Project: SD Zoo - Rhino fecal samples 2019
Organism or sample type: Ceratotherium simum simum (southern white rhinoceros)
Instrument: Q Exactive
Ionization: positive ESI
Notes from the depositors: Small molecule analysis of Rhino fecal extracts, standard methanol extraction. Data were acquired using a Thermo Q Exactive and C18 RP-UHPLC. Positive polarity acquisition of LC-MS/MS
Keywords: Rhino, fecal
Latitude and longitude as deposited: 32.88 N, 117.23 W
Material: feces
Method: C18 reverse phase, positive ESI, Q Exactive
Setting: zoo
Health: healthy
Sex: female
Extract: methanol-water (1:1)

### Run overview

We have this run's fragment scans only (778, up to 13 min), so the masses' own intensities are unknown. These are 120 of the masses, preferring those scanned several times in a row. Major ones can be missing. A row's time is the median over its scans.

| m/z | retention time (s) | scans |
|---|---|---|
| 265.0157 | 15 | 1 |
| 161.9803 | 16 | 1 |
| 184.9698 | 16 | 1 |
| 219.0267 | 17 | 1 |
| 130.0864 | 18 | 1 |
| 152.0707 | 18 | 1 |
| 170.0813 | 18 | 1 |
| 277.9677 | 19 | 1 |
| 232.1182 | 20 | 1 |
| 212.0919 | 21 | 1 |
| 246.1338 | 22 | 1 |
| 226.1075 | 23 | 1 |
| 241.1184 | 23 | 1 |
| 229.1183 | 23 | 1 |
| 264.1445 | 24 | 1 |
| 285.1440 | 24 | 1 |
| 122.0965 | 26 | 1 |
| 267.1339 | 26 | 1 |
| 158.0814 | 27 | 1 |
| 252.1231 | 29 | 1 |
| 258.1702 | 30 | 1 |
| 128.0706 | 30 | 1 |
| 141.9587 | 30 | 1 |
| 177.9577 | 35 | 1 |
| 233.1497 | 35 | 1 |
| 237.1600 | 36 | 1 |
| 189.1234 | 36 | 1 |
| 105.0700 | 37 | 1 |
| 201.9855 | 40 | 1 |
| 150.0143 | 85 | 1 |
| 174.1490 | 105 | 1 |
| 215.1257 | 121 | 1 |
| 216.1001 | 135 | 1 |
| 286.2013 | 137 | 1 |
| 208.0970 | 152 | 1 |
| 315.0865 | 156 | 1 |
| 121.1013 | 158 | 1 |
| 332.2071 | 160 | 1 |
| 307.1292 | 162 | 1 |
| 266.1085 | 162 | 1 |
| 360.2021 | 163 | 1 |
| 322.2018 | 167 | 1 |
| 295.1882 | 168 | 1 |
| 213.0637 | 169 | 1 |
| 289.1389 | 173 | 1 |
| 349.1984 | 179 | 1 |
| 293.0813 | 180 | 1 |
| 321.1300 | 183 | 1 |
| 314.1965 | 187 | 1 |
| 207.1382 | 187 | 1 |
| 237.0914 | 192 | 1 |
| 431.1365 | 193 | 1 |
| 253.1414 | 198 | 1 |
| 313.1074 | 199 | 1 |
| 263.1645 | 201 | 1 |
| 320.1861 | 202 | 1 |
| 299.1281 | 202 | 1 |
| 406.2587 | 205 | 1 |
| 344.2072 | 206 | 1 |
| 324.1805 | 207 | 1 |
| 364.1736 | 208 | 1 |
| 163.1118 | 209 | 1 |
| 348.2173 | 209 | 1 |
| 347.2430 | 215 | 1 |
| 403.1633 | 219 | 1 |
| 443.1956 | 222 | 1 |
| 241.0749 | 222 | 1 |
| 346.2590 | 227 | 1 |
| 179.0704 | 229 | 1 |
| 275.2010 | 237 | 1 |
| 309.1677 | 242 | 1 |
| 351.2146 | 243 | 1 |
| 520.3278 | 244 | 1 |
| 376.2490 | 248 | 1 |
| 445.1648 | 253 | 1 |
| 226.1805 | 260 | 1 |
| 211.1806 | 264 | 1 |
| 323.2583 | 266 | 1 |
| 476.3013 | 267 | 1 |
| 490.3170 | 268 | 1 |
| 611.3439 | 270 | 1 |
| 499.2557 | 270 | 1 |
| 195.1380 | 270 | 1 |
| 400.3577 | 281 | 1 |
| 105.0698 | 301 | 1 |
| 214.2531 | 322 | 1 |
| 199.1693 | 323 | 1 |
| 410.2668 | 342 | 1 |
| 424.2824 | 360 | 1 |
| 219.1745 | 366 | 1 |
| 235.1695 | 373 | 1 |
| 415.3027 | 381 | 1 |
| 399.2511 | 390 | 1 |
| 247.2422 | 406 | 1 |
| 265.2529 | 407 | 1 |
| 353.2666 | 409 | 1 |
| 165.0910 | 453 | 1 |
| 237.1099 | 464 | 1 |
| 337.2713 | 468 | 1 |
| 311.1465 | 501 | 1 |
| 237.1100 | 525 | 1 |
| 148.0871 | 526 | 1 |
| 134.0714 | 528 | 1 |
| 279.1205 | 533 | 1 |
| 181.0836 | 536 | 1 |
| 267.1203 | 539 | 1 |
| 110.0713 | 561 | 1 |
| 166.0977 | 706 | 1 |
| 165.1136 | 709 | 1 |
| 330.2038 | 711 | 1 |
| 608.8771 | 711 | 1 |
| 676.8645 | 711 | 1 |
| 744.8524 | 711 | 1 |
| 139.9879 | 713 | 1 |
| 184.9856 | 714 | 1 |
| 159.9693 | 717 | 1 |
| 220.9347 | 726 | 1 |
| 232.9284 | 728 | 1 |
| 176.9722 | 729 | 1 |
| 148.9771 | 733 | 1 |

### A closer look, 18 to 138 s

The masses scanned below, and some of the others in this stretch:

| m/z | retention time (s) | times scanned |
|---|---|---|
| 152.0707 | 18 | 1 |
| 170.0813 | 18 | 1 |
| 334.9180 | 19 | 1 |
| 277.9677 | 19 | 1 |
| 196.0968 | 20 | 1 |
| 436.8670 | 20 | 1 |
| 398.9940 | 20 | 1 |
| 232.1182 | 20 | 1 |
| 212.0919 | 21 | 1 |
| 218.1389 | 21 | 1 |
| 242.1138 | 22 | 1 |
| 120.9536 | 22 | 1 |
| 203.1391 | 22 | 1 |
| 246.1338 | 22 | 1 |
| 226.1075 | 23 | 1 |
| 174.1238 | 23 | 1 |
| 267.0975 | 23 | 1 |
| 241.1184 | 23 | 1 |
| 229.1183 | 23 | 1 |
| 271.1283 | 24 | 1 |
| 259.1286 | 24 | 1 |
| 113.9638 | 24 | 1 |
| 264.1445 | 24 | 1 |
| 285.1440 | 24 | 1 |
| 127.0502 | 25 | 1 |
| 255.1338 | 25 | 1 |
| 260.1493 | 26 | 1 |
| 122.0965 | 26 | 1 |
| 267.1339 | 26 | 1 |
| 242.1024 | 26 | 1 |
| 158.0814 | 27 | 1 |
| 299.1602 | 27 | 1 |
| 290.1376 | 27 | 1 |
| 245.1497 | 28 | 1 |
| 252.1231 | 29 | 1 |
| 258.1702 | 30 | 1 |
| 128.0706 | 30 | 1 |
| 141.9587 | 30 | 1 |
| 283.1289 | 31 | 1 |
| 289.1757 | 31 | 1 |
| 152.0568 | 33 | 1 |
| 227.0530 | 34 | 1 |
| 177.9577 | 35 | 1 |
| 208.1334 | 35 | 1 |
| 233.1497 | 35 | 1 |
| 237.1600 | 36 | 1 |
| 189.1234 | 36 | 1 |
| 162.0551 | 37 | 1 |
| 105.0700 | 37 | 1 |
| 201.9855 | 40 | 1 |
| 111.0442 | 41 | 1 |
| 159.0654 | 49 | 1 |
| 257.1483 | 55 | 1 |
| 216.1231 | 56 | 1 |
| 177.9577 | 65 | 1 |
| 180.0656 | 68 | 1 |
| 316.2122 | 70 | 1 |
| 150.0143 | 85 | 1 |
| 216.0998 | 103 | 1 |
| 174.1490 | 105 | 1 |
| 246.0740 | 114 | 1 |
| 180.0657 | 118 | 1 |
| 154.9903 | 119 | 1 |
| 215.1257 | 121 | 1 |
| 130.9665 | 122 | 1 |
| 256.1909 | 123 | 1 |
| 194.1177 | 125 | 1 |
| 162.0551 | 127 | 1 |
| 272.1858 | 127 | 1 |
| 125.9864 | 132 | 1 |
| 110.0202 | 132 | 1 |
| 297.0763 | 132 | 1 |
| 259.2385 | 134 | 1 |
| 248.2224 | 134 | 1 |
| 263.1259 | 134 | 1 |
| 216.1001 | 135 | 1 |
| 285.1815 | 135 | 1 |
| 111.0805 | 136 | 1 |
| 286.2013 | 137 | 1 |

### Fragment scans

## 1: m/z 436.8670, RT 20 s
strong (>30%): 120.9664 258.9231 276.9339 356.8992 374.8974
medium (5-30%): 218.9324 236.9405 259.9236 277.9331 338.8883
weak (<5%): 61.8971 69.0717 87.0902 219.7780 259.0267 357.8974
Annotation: Likely inorganic or metal-containing ion. Confidence 0.80.

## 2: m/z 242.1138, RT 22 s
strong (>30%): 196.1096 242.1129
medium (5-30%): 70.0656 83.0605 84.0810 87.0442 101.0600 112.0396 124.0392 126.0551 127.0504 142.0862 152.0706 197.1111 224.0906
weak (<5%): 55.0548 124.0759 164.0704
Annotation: C10H16N3O4+; most likely C10H15N3O4 as [M+H]+. No structure assigned.

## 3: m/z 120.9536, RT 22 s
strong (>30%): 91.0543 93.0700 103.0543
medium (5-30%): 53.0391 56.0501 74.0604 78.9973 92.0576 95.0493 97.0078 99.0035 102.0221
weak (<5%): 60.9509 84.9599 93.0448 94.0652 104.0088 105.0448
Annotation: Unknown.

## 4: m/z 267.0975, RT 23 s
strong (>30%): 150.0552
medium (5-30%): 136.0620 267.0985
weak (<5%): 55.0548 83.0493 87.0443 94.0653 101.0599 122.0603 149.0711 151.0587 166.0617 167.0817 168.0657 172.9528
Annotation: Formula candidates: C12H15N2O5+ 0.78. Top candidate: [M+H]+ of C12H14N2O5. Assuming C12H15N2O5+: fragment formulas: 150.0552 C8H8NO2+, 101.0599 C5H9O2+.

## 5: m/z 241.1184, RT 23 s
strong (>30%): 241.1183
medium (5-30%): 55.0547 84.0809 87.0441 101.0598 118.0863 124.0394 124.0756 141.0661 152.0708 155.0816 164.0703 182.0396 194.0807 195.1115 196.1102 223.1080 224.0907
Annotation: Ion formula C11H17N2O4+; adduct and structure open. Confidence 0.91.
Fragment ions:
- 55.0547 C4H7+
- 84.0809 C5H10N+
- 87.0441 C4H7O2+
- 101.0598 C5H9O2+
- 118.0863 C5H12NO2+
- 124.0394 C6H6NO2+
- 124.0756 C7H10NO+
- 141.0661 C6H9N2O2+
- 152.0708 C8H10NO2+ (loss of C3H7NO2)
- 155.0816 C7H11N2O2+ (loss of C4H6O2)
- 164.0703 C9H10NO2+ (loss of C2H7NO2)
- 194.0807 C10H12NO3+ (loss of CH5NO)
- 223.1080 C11H15N2O3+ (loss of H2O)
- 241.1183 precursor

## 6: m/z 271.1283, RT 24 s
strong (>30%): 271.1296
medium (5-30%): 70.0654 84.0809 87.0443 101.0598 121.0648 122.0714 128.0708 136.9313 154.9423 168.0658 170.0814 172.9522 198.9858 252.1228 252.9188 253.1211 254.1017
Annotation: Best ion formula, uncertain: C12H19N2O5+. This scan alone may not settle the call. Confidence 0.81.
Fragment ions:
- 70.0654 C4H8N+
- 84.0809 C5H10N+
- 87.0443 C4H7O2+
- 101.0598 C5H9O2+
- 121.0648 C8H9O+
- 128.0708 C6H10NO2+
- 168.0658 C8H10NO3+
- 170.0814 C8H12NO3+
- 254.1017 C12H16NO5+ (loss of NH3)
- 271.1296 precursor

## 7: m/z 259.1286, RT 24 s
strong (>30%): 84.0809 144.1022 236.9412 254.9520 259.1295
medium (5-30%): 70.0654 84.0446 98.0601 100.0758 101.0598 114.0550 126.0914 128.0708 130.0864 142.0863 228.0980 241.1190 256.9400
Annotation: C11H19N2O5+; most likely C11H18N2O5 as [M+H]+. No structure assigned. This scan alone may not settle the call. Confidence 0.76.
Fragment ions:
- 70.0654 C4H8N+
- 84.0446 C4H6NO+
- 84.0809 C5H10N+
- 98.0601 C5H8NO+
- 100.0758 C5H10NO+
- 101.0598 C5H9O2+
- 114.0550 C5H8NO2+
- 126.0914 C7H12NO+
- 128.0708 C6H10NO2+
- 130.0864 C6H12NO2+
- 142.0863 C7H12NO2+
- 144.1022 C7H14NO2+
- 241.1190 C11H17N2O4+ (loss of H2O)
- 259.1295 precursor

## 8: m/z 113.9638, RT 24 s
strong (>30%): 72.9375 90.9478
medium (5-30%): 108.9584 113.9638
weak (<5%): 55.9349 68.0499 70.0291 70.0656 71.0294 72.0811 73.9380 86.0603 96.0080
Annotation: Probably not a sample metabolite as such: iron adduct ion, FeC2H4NO+. Confidence 0.97.

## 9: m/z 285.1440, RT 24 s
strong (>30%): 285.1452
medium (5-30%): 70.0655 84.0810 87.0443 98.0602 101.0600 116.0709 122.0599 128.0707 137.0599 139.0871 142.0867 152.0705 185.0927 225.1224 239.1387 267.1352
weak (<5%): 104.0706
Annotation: Best ion formula, uncertain: C13H21N2O5+. This scan alone may not settle the call. Confidence 0.65.
Fragment ions:
- 70.0655 C4H8N+
- 84.0810 C5H10N+
- 87.0443 C4H7O2+
- 98.0602 C5H8NO+
- 101.0600 C5H9O2+
- 104.0706 C4H10NO2+
- 116.0709 C5H10NO2+
- 122.0599 C7H8NO+
- 128.0707 C6H10NO2+
- 137.0599 C8H9O2+
- 139.0871 C7H11N2O+
- 142.0867 C7H12NO2+
- 152.0705 C8H10NO2+
- 185.0927 C8H13N2O3+
- 239.1387 C12H19N2O3+ (loss of CH2O2)
- 267.1352 C13H19N2O4+ (loss of H2O)
- 285.1452 precursor

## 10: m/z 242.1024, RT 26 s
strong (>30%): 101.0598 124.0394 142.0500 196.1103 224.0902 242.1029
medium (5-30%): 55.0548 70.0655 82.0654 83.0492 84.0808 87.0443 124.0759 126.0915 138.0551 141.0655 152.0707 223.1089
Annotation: Ion formula C11H16NO5+; adduct and structure open. Confidence 0.99.
Fragment ions:
- 55.0548 C4H7+
- 70.0655 C4H8N+
- 82.0654 C5H8N+
- 83.0492 C5H7O+
- 84.0808 C5H10N+
- 87.0443 C4H7O2+
- 101.0598 C5H9O2+
- 124.0394 C6H6NO2+
- 124.0759 C7H10NO+
- 126.0915 C7H12NO+
- 138.0551 C7H8NO2+
- 142.0500 C6H8NO3+
- 152.0707 C8H10NO2+ (loss of C3H6O3)
- 242.1029 precursor

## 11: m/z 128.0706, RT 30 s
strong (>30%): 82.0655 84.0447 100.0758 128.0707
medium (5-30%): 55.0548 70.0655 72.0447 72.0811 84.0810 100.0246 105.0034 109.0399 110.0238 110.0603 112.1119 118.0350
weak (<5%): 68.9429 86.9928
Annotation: Ion formula C6H10NO2+; adduct and structure open. Confidence 1.00.
Chance of each structure:
- Allysine, NC(CCCC=O)C(=O)O as [M+H-H2O]+ (11%)
- 4-amino-5-oxohexanoic acid, CC(=O)C(N)CCC(=O)O as [M+H-H2O]+ (4%)
- 8-oxa-3-azabicyclo[3.2.1]octan-2-one, O=C1NCC2CCC1O2 as [M+H]+ (4%)
- 5-oxo-leucine, CC(C=O)CC(N)C(=O)O as [M+H-H2O]+ (4%)
- not listed (77%)
Fragment ions:
- 55.0548 C4H7+ (loss of C2H3NO2)
- 70.0655 C4H8N+ (loss of C2H2O2)
- 72.0447 C3H6NO+ (loss of C3H4O)
- 72.0811 C4H10N+ (loss of C2O2)
- 82.0655 C5H8N+ (loss of CH2O2)
- 84.0447 C4H6NO+ (loss of C2H4O)
- 84.0810 C5H10N+ (loss of CO2)
- 100.0758 C5H10NO+ (loss of CO)
- 110.0603 C6H8NO+ (loss of H2O)
- 128.0707 precursor

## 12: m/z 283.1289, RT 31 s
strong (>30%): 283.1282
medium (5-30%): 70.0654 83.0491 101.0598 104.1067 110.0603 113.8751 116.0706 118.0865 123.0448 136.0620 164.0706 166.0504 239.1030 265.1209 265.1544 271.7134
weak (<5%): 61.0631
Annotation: Best ion formula, uncertain: C13H19N2O5+. Confidence 0.61.
Fragment ions:
- 70.0654 C4H8N+
- 83.0491 C5H7O+
- 101.0598 C5H9O2+
- 104.1067 C5H14NO+
- 110.0603 C6H8NO+
- 116.0706 C5H10NO2+
- 118.0865 C5H12NO2+
- 123.0448 C7H7O2+
- 164.0706 C9H10NO2+
- 166.0504 C8H8NO3+
- 239.1030 C11H15N2O4+ (loss of C2H4O)
- 283.1282 precursor

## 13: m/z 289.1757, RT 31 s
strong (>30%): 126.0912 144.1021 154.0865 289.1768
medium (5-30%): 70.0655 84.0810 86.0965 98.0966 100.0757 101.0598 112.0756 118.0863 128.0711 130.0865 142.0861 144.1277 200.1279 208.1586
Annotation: C13H25N2O5+; most likely C13H24N2O5 as [M+H]+. No structure assigned. Confidence 0.92. Class: Carboxylic acids and derivatives.
Fragment ions:
- 70.0655 C4H8N+
- 84.0810 C5H10N+
- 86.0965 C5H12N+
- 98.0966 C6H12N+
- 100.0757 C5H10NO+
- 101.0598 C5H9O2+
- 112.0756 C6H10NO+
- 118.0863 C5H12NO2+
- 126.0912 C7H12NO+
- 128.0711 C6H10NO2+
- 130.0865 C6H12NO2+
- 142.0861 C7H12NO2+
- 144.1021 C7H14NO2+
- 154.0865 C8H12NO2+
- 200.1279 C10H18NO3+ (loss of C3H7NO2)
- 289.1768 precursor

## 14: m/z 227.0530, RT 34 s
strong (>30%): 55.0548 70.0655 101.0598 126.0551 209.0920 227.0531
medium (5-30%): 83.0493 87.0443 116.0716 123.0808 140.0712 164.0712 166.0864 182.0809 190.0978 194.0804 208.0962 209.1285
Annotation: Fragments with one fitting formula: 101.0598 C5H9O2+, 87.0443 C4H7O2+, 83.0493 C5H7O+, 55.0548 C4H7+.

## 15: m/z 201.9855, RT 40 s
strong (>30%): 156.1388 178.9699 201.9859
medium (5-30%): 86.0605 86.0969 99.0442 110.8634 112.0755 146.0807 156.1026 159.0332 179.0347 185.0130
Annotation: No annotation.

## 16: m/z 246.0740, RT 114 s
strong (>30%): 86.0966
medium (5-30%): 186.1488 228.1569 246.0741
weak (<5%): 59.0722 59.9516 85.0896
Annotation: Formula candidates: C6H17NO7P+ 0.16. Fragments with one fitting formula: 86.0966 C5H12N+. Possible markers: 86.0966 (leucine or isoleucine immonium).

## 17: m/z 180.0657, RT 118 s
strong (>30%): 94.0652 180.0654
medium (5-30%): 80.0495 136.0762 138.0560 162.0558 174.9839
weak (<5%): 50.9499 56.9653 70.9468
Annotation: [M+H]+ of C9H9NO3, probably 4-Acetamidobenzoic acid, CC(=O)Nc1ccc(C(=O)O)cc1. Confidence 0.89.
Chance of each structure for C9H9NO3 [M+H]+:
- 4-Acetamidobenzoic acid, CC(=O)Nc1ccc(C(=O)O)cc1 (89%)
- not listed (11%)
Fragment ions:
- 80.0495 C5H6N+
- 94.0652 C6H8N+ (loss of C3H2O3)
- 136.0762 C8H10NO+ (loss of CO2)
- 138.0560 C7H8NO2+ (loss of C2H2O)
- 162.0558 C9H8NO2+ (loss of H2O)
- 180.0654 precursor

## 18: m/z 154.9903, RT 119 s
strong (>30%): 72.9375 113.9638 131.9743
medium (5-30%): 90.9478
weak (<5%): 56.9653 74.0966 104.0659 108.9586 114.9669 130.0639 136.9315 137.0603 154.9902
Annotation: Likely inorganic or metal-containing ion. Confidence 0.80.

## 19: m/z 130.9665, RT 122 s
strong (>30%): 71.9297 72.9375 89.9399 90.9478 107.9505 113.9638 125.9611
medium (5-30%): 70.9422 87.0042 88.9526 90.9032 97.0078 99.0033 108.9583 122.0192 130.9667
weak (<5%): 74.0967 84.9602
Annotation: Likely inorganic or metal-containing ion. Confidence 0.80.

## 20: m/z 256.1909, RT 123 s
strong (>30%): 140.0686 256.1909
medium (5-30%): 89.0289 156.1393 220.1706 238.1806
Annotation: Best ion formula, uncertain: C14H26NO3+.

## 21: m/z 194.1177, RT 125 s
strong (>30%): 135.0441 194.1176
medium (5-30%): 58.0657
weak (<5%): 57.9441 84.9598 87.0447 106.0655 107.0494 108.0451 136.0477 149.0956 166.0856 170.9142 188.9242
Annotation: [M]+ of C11H16NO2; best candidate, uncertain: (4-carboxyphenyl)methyl-trimethylazanium, C[N+](C)(C)Cc1ccc(C(=O)O)cc1. Confidence 0.56.
Chance of each structure for C11H16NO2 [M]+:
- (4-carboxyphenyl)methyl-trimethylazanium, C[N+](C)(C)Cc1ccc(C(=O)O)cc1 (56%)
- (3-carboxyphenyl)methyl-trimethylazanium, C[N+](C)(C)Cc1cccc(C(=O)O)c1 (6%)
- not listed (38%)
Fragment ions:
- 58.0657 C3H8N+
- 107.0494 C7H7O+ (loss of C4H9NO)
- 135.0441 C8H7O2+ (loss of C3H9N)
- 194.1176 precursor

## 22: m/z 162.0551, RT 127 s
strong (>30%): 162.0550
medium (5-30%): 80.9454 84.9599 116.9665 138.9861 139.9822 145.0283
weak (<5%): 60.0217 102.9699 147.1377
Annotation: Probably not a sample metabolite as such: magnesium adduct ion, MgC3H12N3OS+. Confidence 0.56.

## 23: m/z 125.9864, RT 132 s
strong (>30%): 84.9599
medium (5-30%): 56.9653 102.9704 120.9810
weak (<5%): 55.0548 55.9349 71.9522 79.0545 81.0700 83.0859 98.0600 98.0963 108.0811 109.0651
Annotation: Probably not a sample metabolite as such: calcium adduct ion, CaC3H4NO2+. Confidence 0.65.

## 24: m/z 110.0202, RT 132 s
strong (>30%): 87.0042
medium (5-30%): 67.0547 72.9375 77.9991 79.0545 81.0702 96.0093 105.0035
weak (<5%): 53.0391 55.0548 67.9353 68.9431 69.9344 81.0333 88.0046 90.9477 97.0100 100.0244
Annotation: Likely inorganic or metal-containing ion. This scan alone may not settle the call. Confidence 0.90.

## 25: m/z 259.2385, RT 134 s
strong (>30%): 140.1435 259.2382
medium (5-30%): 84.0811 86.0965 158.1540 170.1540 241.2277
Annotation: C14H31N2O2+; most likely C14H30N2O2 as [M+H]+. No structure assigned. Confidence 0.87.
Fragment ions:
- 84.0811 C5H10N+
- 86.0965 C5H12N+
- 140.1435 C9H18N+
- 158.1540 C9H20NO+
- 170.1540 C10H20NO+ (loss of C4H11NO)
- 241.2277 C14H29N2O+ (loss of H2O)
- 259.2382 precursor

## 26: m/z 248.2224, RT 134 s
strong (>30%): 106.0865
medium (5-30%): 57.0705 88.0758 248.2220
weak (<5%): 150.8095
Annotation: C13H30NO3+; most likely C13H29NO3 as [M+H]+. No structure assigned. Confidence 0.82. Class: Organonitrogen compounds.
Fragment ions:
- 57.0705 C4H9+
- 88.0758 C4H10NO+
- 106.0865 C4H12NO2+
- 248.2220 precursor

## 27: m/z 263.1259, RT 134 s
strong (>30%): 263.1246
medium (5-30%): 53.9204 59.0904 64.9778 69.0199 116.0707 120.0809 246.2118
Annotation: Fragments with one fitting formula: 120.0809 C8H10N+, 116.0707 C5H10NO2+. Possible markers: 120.0809 (phenylalanine immonium).

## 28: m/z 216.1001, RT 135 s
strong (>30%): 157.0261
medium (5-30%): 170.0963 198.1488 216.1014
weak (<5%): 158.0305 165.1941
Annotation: Best ion formula, uncertain: C11H15NNaO2+. This scan alone may not settle the call. Confidence 0.70.
Fragment ions:
- 157.0261 C8H6NaO2+ (loss of C3H9N)
- 216.1014 precursor

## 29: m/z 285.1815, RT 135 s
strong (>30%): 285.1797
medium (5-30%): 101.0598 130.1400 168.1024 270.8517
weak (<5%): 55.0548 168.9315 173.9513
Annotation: Best ion formula, uncertain: C14H25N2O4+. The call may need more than this one scan. Confidence 0.66.
Fragment ions:
- 55.0548 C4H7+
- 101.0598 C5H9O2+
- 168.1024 C9H14NO2+
- 285.1797 precursor

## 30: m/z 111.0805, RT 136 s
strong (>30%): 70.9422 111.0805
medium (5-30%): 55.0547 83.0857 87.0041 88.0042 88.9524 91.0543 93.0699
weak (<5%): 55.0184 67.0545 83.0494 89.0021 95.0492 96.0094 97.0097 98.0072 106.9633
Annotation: Ion formula C7H11O+; adduct and structure open.

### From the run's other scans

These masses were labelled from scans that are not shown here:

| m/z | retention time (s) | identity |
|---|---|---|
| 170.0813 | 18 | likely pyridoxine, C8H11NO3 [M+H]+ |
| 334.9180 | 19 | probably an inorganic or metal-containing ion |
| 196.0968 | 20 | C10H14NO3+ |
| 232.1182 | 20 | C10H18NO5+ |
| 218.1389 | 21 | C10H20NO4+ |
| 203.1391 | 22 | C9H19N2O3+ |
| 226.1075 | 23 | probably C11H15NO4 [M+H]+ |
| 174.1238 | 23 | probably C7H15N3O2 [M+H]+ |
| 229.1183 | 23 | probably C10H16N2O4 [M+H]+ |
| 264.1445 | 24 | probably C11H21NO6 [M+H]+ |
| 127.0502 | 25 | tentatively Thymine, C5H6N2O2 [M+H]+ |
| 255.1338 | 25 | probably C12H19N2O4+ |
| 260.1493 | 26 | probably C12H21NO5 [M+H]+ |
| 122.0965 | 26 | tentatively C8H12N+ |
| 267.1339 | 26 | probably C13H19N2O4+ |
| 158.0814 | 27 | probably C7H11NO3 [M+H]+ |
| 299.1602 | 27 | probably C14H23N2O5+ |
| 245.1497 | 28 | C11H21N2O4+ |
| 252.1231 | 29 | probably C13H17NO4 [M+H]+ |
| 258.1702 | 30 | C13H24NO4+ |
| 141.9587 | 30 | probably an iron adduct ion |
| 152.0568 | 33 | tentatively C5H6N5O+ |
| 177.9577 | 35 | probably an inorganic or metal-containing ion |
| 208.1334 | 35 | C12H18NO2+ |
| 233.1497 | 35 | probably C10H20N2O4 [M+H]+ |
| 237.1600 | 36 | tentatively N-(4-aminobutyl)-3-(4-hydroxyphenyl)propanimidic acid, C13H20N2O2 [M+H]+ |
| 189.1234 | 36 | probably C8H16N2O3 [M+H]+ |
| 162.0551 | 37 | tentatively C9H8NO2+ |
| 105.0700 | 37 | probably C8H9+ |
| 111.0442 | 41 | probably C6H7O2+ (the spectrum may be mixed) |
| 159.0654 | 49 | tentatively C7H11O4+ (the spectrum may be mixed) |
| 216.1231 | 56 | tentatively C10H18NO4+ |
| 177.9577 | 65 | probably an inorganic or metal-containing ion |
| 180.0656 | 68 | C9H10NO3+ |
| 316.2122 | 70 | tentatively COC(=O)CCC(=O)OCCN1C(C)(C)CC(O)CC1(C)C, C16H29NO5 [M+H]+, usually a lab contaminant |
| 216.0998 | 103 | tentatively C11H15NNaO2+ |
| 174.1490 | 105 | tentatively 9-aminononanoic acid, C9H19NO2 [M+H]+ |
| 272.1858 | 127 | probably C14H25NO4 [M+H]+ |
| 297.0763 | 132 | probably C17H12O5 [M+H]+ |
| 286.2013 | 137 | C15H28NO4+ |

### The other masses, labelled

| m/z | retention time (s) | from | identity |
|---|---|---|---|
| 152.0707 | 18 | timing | probably [M+H-H2O]+ of the molecule that gives 170.0813 (likely pyridoxine) |
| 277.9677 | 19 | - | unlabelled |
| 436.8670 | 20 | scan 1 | probably an inorganic or metal-containing ion |
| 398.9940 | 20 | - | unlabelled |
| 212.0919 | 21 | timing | probably [M+H-NH3]+ of the molecule that gives 229.1183 (C10H16N2O4) |
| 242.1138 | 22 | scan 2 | probably C10H15N3O4 [M+H]+ |
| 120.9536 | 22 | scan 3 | unlabelled |
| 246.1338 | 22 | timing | probably [M+H-H2O]+ of the molecule that gives 264.1445 (C11H21NO6) |
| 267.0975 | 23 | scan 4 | unlabelled |
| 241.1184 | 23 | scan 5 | C11H17N2O4+ |
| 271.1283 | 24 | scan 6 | tentatively C12H19N2O5+ |
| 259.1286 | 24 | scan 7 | probably C11H18N2O5 [M+H]+ |
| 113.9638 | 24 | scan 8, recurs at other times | probably an iron adduct ion (perhaps background, or a peak's tail) |
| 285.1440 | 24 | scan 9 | tentatively C13H21N2O5+ |
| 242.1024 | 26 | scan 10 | C11H16NO5+ |
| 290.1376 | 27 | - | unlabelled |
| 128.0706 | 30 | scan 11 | C6H10NO2+ |
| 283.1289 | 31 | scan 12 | tentatively C13H19N2O5+ |
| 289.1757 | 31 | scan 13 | probably C13H24N2O5 [M+H]+ |
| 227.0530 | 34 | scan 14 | unlabelled |
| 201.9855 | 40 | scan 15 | unlabelled |
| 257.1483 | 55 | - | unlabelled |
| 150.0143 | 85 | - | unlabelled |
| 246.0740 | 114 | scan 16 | unlabelled |
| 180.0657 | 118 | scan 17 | likely 4-Acetamidobenzoic acid, C9H9NO3 [M+H]+ |
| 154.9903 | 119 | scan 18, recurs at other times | probably an inorganic or metal-containing ion (perhaps background, or a peak's tail) |
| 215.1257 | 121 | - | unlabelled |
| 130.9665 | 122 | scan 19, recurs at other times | probably an inorganic or metal-containing ion (perhaps background, or a peak's tail) |
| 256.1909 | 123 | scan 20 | tentatively C14H26NO3+ |
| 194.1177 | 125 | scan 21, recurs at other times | tentatively (4-carboxyphenyl)methyl-trimethylazanium, C11H16NO2 [M]+, usually a lab contaminant (perhaps background, or a peak's tail) |
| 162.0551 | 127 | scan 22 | probably a magnesium adduct ion |
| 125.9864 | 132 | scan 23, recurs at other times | probably a calcium adduct ion (perhaps background, or a peak's tail) |
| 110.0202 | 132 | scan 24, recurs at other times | probably an inorganic or metal-containing ion (perhaps background, or a peak's tail) |
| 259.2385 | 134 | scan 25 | probably C14H30N2O2 [M+H]+ |
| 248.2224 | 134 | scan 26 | probably C13H29NO3 [M+H]+ |
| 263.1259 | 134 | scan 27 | unlabelled |
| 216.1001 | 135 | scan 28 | tentatively C11H15NNaO2+ |
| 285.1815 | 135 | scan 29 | tentatively C14H25N2O4+ |
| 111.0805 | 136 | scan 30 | probably C7H11O+ |

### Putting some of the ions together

- At 18 s, 2 masses probably come from one molecule, likely pyridoxine (C8H11NO3): 170.0813 [M+H]+ and 152.0707 [M+H-H2O]+.
- At 23 s, 2 masses probably come from one molecule, C10H16N2O4: 229.1183 [M+H]+ and 212.0919 [M+H-NH3]+.
- At 24 s, 2 masses probably come from one molecule, C11H21NO6: 264.1445 [M+H]+ and 246.1338 [M+H-H2O]+.